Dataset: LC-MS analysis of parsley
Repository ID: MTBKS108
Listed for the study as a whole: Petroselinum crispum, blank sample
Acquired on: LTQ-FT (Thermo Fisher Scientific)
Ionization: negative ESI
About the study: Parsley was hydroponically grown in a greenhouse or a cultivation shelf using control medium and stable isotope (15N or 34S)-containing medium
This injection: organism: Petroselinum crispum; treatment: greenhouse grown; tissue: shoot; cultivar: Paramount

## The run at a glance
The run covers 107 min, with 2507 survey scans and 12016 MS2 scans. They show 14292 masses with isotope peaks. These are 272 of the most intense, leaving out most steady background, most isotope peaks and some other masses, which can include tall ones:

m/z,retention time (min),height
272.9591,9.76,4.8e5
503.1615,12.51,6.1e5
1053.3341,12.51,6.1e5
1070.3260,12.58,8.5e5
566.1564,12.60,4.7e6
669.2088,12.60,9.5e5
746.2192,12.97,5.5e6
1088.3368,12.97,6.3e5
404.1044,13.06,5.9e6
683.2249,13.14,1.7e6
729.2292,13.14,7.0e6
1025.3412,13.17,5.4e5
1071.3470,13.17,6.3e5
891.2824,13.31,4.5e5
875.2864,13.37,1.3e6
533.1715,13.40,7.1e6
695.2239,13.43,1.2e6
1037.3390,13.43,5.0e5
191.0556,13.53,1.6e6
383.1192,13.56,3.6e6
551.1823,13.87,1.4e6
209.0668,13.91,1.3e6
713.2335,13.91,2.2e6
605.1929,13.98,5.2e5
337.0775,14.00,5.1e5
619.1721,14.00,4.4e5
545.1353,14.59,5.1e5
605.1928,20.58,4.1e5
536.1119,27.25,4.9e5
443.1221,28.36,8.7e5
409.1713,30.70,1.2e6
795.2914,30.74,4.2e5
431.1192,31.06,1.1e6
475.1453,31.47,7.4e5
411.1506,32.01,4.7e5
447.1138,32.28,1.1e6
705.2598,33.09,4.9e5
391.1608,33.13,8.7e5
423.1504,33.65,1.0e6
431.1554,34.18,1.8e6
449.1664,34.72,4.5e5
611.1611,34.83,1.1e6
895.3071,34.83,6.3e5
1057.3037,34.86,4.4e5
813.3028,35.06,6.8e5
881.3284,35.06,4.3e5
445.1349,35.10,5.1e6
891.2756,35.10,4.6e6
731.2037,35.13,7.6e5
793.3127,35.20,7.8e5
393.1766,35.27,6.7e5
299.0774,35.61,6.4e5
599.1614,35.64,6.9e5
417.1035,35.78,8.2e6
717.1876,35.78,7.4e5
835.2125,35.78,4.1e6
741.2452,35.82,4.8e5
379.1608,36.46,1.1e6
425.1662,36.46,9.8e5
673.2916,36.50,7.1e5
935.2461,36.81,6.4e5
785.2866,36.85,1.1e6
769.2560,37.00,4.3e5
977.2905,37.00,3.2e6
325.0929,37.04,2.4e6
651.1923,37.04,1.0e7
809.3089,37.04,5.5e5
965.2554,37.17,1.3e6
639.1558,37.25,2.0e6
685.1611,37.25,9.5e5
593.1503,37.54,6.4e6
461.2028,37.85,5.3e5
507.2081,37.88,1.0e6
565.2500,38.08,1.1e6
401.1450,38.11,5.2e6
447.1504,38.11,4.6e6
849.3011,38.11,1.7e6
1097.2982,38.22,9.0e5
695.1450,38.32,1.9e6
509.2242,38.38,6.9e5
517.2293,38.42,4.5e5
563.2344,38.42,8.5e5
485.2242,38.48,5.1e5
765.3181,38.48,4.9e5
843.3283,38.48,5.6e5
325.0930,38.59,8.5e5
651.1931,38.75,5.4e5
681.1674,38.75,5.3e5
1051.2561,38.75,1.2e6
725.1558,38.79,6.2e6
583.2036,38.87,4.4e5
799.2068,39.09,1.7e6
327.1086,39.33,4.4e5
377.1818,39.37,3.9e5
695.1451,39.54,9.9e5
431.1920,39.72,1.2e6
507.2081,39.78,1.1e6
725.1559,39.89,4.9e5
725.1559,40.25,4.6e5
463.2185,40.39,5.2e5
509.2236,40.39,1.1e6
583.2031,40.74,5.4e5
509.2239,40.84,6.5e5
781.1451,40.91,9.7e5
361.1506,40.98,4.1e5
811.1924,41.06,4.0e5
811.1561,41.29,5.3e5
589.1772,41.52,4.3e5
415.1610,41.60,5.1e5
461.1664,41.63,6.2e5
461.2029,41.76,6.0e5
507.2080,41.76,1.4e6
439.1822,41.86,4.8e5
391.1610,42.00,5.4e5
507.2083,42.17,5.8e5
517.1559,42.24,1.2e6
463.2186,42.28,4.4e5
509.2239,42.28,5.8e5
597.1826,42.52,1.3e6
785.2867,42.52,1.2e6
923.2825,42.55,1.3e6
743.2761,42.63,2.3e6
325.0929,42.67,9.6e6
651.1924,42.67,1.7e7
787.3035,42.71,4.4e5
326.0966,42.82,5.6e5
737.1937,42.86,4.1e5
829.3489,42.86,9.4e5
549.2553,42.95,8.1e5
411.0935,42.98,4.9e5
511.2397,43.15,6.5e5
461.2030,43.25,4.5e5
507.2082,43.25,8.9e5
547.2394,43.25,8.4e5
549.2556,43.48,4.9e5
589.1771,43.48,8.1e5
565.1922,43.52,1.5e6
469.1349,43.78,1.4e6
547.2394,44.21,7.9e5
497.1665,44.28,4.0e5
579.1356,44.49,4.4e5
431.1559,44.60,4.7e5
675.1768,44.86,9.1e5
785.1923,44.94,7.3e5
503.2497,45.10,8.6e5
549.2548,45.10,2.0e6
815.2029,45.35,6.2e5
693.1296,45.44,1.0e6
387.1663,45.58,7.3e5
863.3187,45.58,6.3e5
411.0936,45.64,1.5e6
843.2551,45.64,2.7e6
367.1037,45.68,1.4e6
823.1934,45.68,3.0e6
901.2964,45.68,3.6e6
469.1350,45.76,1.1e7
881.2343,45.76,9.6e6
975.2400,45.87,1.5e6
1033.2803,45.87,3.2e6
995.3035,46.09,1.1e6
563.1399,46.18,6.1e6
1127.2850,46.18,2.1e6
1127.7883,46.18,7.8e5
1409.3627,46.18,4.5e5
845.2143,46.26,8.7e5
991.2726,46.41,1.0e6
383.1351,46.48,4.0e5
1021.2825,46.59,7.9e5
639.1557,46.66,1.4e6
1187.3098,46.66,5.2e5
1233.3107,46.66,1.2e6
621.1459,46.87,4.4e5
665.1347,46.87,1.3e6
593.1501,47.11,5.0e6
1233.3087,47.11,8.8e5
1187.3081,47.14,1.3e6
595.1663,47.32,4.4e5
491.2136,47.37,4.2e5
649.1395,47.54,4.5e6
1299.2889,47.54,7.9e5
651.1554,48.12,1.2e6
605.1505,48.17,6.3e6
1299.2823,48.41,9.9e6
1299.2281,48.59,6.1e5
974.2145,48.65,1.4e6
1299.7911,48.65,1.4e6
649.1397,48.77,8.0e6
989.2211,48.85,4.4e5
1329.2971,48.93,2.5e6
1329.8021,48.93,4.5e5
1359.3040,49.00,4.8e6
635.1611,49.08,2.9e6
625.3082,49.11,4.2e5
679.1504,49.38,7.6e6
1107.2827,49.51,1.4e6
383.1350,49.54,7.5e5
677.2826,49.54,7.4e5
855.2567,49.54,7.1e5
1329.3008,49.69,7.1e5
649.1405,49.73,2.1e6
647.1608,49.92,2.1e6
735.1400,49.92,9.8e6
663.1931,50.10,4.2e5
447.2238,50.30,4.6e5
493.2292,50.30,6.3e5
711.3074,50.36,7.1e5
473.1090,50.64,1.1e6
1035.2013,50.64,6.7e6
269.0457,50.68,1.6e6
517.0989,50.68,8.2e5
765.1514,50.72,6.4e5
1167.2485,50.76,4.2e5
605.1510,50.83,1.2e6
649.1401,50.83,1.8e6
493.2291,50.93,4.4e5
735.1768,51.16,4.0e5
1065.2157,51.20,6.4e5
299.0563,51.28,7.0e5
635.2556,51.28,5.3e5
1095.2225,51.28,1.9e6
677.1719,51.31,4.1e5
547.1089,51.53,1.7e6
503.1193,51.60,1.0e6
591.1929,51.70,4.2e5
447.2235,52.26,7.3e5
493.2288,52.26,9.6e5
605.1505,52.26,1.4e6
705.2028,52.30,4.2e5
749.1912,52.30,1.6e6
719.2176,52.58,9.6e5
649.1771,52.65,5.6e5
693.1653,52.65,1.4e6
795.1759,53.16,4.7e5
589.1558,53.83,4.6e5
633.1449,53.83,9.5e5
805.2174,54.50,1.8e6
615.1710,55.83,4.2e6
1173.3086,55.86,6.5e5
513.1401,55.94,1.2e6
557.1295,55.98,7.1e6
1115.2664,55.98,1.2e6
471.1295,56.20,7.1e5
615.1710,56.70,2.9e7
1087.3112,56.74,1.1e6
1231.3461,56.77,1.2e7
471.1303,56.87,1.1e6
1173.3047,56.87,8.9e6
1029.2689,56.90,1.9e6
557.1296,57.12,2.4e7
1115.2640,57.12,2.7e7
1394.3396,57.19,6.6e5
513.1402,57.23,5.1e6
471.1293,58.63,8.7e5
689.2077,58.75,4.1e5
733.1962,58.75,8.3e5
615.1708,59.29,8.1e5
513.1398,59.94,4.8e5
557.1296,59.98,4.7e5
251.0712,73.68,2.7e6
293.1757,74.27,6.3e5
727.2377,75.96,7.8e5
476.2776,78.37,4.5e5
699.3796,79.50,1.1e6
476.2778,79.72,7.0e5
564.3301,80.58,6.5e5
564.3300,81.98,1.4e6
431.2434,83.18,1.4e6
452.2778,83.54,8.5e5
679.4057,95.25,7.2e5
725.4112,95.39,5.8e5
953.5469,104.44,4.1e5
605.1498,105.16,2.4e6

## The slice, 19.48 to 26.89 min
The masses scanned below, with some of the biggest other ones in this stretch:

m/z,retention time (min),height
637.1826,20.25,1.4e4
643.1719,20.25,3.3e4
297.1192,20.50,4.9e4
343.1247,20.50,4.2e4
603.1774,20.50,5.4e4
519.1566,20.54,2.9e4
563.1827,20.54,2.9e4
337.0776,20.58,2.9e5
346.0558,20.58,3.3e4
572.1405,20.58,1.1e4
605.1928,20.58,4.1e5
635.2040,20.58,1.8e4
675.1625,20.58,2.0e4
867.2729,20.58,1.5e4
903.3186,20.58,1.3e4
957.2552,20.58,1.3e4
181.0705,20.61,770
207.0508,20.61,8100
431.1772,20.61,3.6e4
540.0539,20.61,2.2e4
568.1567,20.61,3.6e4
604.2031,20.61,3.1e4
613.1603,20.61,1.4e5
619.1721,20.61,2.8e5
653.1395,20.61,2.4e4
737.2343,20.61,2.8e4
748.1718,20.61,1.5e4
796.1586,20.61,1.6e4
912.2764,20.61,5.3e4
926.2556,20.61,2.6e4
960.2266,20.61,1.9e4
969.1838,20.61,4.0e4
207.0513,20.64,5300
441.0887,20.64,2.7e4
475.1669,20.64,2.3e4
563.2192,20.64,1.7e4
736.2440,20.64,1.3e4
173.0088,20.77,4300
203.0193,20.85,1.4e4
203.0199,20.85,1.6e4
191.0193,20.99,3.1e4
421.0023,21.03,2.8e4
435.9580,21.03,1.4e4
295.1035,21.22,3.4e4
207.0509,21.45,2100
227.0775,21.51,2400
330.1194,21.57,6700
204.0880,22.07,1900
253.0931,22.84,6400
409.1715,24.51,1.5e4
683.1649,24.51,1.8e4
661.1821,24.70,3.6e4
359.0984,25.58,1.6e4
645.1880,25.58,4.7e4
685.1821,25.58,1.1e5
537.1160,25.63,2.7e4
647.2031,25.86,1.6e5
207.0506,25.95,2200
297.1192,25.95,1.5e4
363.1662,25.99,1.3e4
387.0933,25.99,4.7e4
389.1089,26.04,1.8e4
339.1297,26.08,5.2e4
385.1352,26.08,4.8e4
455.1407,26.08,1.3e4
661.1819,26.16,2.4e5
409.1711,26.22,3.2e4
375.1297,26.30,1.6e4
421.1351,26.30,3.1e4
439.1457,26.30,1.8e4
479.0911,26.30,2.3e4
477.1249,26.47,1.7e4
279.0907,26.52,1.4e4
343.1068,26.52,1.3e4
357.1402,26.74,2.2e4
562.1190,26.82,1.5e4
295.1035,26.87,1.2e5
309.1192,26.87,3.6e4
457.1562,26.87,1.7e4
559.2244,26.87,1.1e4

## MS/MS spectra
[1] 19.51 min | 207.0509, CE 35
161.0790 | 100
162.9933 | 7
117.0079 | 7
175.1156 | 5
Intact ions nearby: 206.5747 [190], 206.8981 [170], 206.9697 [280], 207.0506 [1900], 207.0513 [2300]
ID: Ion formula probably C7H11O7-. A better scan would help confirm this. Some main peaks are unassigned, so the spectrum may be mixed. The spectrum may be mixed.

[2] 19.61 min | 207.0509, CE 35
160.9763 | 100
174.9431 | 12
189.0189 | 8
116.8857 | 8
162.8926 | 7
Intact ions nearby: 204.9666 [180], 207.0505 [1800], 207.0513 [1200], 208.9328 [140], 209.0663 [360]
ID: Ion formula probably C7H11O7-. A better scan would help confirm this. Some main peaks are unassigned, so the spectrum may be mixed.

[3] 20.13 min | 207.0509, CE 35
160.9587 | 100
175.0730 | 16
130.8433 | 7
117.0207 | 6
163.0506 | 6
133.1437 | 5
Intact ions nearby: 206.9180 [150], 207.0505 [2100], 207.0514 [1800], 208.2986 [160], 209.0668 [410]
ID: Ion formula probably C7H11O7-. This ion alone may not settle the call. Some main peaks are unassigned, so the spectrum may be mixed.

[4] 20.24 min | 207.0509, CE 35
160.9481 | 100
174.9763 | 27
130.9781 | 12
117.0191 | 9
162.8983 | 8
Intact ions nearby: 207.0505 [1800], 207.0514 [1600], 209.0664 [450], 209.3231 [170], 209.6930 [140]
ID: Ion formula probably C7H11O7-. A better scan would help confirm this. Some main peaks are unassigned, so the spectrum may be mixed.

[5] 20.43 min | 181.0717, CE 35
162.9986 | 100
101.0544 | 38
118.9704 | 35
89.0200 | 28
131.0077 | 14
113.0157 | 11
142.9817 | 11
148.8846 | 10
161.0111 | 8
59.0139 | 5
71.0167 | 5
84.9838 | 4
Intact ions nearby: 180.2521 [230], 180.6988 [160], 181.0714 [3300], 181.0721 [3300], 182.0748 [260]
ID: Ion C6H13O6-, likely [M-H]- of C6H14O6; structure open. Some main peaks are unassigned, so the spectrum may be mixed. The spectrum may be mixed.

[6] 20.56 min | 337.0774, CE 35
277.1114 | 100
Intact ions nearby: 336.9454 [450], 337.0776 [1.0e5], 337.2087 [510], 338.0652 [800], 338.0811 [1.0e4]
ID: Ion formula probably C12H17O11-. A better scan would help confirm this. Some main peaks are unassigned, so the spectrum may be mixed.

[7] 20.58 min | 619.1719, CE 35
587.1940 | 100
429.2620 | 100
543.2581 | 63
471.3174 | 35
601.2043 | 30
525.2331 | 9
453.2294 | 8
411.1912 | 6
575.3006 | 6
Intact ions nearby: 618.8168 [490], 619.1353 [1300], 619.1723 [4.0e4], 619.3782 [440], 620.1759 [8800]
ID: Ion formula probably C22H35O20-. This ion alone may not settle the call. Some main peaks are unassigned, so the spectrum may be mixed.

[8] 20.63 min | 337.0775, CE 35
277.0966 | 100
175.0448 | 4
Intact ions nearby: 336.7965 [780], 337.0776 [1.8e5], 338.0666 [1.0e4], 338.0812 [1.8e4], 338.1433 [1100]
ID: Ion formula probably C12H17O11-. A better scan would help confirm this. Some main peaks are unassigned, so the spectrum may be mixed.

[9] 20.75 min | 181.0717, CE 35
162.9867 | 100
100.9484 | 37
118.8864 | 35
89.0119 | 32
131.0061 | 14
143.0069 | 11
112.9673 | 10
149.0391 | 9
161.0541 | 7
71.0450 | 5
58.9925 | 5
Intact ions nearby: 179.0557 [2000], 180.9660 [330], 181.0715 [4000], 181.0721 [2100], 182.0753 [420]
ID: Ion formula probably C6H13O6-. Some main peaks are unassigned, so the spectrum may be mixed.

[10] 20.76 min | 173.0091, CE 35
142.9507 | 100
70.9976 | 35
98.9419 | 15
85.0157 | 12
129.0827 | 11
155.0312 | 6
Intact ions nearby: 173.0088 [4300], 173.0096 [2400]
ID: The ion is C6H5O6-. This ion alone may not settle the call. Some main peaks are unassigned, so the spectrum may be mixed.

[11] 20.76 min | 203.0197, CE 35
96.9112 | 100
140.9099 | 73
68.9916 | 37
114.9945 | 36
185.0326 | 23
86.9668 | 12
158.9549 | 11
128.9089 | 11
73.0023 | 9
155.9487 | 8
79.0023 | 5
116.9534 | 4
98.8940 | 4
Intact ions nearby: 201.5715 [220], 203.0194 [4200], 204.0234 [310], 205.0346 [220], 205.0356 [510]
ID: Likely inorganic or metal-containing ion.

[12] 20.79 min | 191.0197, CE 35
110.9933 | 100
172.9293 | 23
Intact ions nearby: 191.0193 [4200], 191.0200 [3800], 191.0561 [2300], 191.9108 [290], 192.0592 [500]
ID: The ion is C6H7O7-.

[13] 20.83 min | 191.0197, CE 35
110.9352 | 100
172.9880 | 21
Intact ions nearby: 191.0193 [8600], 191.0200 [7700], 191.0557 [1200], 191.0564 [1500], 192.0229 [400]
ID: Ion formula probably C6H7O7-. Some main peaks are unassigned, so the spectrum may be mixed. The spectrum may be mixed.

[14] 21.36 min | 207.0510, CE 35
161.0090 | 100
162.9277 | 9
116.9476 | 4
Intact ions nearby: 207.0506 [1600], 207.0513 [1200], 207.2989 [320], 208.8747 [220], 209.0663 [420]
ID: The ion is C7H11O7-.
Peaks:
161.0090 = C5H5O6- loss of C2H6O

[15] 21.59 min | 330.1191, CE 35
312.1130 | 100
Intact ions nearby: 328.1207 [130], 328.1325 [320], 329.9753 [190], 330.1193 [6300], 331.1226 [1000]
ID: Ion formula probably C14H20NO8-.

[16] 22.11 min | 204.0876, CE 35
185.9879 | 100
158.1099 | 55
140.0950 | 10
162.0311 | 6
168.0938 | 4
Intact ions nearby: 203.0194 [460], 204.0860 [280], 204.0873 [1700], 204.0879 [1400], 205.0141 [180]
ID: Ion formula probably C8H14NO5-. Some main peaks are unassigned, so the spectrum may be mixed. The spectrum may be mixed.

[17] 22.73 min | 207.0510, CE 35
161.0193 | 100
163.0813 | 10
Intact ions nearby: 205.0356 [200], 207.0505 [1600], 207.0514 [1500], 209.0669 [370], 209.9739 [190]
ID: Ion formula probably C7H11O7-. This ion alone may not settle the call. Some main peaks are unassigned, so the spectrum may be mixed. The spectrum may be mixed.

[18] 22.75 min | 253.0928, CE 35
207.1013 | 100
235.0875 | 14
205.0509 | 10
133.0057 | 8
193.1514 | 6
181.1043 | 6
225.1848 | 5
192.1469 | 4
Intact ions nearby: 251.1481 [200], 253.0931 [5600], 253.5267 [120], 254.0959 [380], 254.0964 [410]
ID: Ion formula probably C9H17O8-. Some main peaks are unassigned, so the spectrum may be mixed.

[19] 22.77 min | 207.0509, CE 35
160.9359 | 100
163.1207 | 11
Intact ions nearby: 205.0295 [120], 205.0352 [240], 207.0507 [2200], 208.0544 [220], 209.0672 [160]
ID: Ion formula probably C7H11O7-. This ion alone may not settle the call. Some main peaks are unassigned, so the spectrum may be mixed.

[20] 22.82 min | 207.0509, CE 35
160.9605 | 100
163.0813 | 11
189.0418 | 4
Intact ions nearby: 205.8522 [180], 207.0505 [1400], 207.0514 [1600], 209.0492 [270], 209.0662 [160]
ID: Ion formula probably C7H11O7-. This ion alone may not settle the call. Some main peaks are unassigned, so the spectrum may be mixed.

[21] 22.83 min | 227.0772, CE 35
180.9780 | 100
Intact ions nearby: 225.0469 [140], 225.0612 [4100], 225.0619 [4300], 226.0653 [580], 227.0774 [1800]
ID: Ion formula probably C7H15O8-. This ion alone may not settle the call. Some main peaks are unassigned, so the spectrum may be mixed.

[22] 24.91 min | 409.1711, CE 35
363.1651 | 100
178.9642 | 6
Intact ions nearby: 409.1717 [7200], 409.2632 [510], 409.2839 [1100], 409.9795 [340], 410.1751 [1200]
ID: The ion is C17H29O11-.
Peaks:
363.1651 = C16H27O9- loss of CH2O2

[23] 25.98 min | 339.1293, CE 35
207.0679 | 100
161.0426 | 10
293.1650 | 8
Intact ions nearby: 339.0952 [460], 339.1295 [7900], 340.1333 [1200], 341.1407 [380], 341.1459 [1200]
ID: Ion formula probably C13H23O10-. This ion alone may not settle the call.

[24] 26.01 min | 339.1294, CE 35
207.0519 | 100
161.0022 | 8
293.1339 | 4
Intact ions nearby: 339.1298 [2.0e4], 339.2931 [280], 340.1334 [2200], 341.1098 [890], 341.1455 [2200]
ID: Ion formula probably C13H23O10-. This ion alone may not settle the call.
Peaks:
207.0519 = C7H11O7-

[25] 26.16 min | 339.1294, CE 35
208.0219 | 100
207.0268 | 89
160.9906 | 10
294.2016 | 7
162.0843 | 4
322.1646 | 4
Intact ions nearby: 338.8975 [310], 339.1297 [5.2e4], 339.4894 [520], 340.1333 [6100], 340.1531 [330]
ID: Ion formula probably C13H23O10-. This ion alone may not settle the call.

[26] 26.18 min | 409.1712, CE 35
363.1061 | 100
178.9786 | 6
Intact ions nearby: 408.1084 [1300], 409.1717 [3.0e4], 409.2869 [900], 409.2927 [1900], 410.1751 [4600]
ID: The ion is C17H29O11-. A better scan would help confirm this. Some main peaks are unassigned, so the spectrum may be mixed.

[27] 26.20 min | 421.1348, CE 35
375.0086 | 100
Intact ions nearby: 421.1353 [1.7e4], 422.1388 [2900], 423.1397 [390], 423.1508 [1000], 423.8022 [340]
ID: The ion is C17H25O12-. A better scan would help confirm this. Some main peaks are unassigned, so the spectrum may be mixed.

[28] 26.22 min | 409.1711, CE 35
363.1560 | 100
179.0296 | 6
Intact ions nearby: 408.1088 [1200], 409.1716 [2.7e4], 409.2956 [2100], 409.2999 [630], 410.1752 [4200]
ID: The ion is C17H29O11-. A better scan would help confirm this. Some main peaks are unassigned, so the spectrum may be mixed.

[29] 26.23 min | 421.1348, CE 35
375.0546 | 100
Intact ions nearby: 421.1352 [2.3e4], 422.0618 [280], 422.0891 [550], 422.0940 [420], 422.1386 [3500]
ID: Ion formula probably C17H25O12-. Some main peaks are unassigned, so the spectrum may be mixed.

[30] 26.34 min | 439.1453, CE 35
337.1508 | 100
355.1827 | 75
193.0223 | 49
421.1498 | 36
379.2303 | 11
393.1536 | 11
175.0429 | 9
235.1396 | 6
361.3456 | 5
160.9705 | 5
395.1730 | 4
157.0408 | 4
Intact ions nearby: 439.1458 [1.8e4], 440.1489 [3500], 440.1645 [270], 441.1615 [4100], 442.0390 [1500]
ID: Ion formula probably C17H27O13-. A better scan would help confirm this. Some main peaks are unassigned, so the spectrum may be mixed.

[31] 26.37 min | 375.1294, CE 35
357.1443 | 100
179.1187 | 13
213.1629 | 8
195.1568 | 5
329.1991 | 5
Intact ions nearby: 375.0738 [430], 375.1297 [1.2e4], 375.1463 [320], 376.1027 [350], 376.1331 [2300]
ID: The ion is C16H23O10-. This ion alone may not settle the call. Some main peaks are unassigned, so the spectrum may be mixed.

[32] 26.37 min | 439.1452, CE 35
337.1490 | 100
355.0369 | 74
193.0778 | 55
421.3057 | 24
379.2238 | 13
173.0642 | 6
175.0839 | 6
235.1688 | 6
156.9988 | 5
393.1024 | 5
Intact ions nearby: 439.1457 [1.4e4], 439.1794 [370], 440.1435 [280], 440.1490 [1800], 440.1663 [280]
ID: Ion formula probably C17H27O13-. A better scan would help confirm this. Some main peaks are unassigned, so the spectrum may be mixed.

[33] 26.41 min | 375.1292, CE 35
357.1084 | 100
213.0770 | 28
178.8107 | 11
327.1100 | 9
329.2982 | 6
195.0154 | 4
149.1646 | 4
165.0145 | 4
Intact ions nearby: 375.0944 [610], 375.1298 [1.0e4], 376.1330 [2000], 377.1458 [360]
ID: The ion is C16H23O10-. This ion alone may not settle the call. Some main peaks are unassigned, so the spectrum may be mixed.

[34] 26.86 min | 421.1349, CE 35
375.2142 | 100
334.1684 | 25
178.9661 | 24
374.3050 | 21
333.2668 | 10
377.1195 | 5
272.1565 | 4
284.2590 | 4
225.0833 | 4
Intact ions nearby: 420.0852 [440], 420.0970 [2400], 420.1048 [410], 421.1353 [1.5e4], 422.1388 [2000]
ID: Ion formula probably C17H25O12-. This ion alone may not settle the call. Some main peaks are unassigned, so the spectrum may be mixed.

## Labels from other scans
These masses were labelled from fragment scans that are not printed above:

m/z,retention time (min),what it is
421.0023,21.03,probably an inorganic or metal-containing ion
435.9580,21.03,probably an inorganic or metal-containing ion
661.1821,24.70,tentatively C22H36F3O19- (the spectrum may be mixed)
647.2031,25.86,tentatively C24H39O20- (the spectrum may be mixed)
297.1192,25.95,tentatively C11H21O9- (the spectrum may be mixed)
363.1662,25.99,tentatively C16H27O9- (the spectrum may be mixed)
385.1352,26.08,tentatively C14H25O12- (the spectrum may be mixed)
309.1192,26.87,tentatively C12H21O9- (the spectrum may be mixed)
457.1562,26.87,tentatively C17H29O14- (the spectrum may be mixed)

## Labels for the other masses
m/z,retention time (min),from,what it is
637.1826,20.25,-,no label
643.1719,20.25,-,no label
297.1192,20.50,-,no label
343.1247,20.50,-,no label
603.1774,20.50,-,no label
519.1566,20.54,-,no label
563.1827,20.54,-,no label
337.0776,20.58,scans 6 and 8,tentatively C12H17O11- (the spectrum may be mixed)
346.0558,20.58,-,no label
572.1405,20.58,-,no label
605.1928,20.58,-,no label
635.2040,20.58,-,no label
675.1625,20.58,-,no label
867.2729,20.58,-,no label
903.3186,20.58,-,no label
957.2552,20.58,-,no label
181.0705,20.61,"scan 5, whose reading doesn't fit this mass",no label
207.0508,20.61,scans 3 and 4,tentatively C7H11O7- (the spectrum may be mixed)
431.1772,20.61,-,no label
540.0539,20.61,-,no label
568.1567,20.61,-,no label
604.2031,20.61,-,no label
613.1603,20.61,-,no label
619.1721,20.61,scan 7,tentatively C22H35O20- (the spectrum may be mixed)
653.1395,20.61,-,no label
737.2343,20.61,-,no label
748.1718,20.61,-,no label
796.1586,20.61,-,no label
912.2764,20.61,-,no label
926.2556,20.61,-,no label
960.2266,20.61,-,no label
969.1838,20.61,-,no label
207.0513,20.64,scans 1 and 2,tentatively C7H11O7- (the spectrum may be mixed)
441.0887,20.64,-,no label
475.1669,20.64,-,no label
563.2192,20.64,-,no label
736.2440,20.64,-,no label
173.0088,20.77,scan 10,probably C6H5O6- (the spectrum may be mixed)
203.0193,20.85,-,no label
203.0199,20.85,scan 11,probably an inorganic or metal-containing ion
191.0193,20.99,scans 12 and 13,C6H7O7-
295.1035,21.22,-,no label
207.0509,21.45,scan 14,C7H11O7-
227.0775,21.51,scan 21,tentatively C7H15O8- (the spectrum may be mixed)
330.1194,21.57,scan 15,tentatively C14H20NO8-
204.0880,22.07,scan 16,tentatively C8H14NO5- (the spectrum may be mixed)
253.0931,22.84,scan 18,tentatively C9H17O8- (the spectrum may be mixed)
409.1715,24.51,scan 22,C17H29O11-
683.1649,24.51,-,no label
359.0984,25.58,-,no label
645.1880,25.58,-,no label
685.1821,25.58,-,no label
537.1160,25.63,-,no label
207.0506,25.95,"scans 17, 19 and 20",tentatively C7H11O7- (the spectrum may be mixed)
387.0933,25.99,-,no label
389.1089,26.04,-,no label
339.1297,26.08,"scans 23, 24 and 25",tentatively C13H23O10-
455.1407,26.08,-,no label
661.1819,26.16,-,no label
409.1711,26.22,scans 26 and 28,probably C17H29O11- (the spectrum may be mixed)
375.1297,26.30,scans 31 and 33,probably C16H23O10- (the spectrum may be mixed)
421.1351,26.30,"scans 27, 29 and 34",probably C17H25O12- (the spectrum may be mixed)
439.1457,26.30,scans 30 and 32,tentatively C17H27O13- (the spectrum may be mixed)
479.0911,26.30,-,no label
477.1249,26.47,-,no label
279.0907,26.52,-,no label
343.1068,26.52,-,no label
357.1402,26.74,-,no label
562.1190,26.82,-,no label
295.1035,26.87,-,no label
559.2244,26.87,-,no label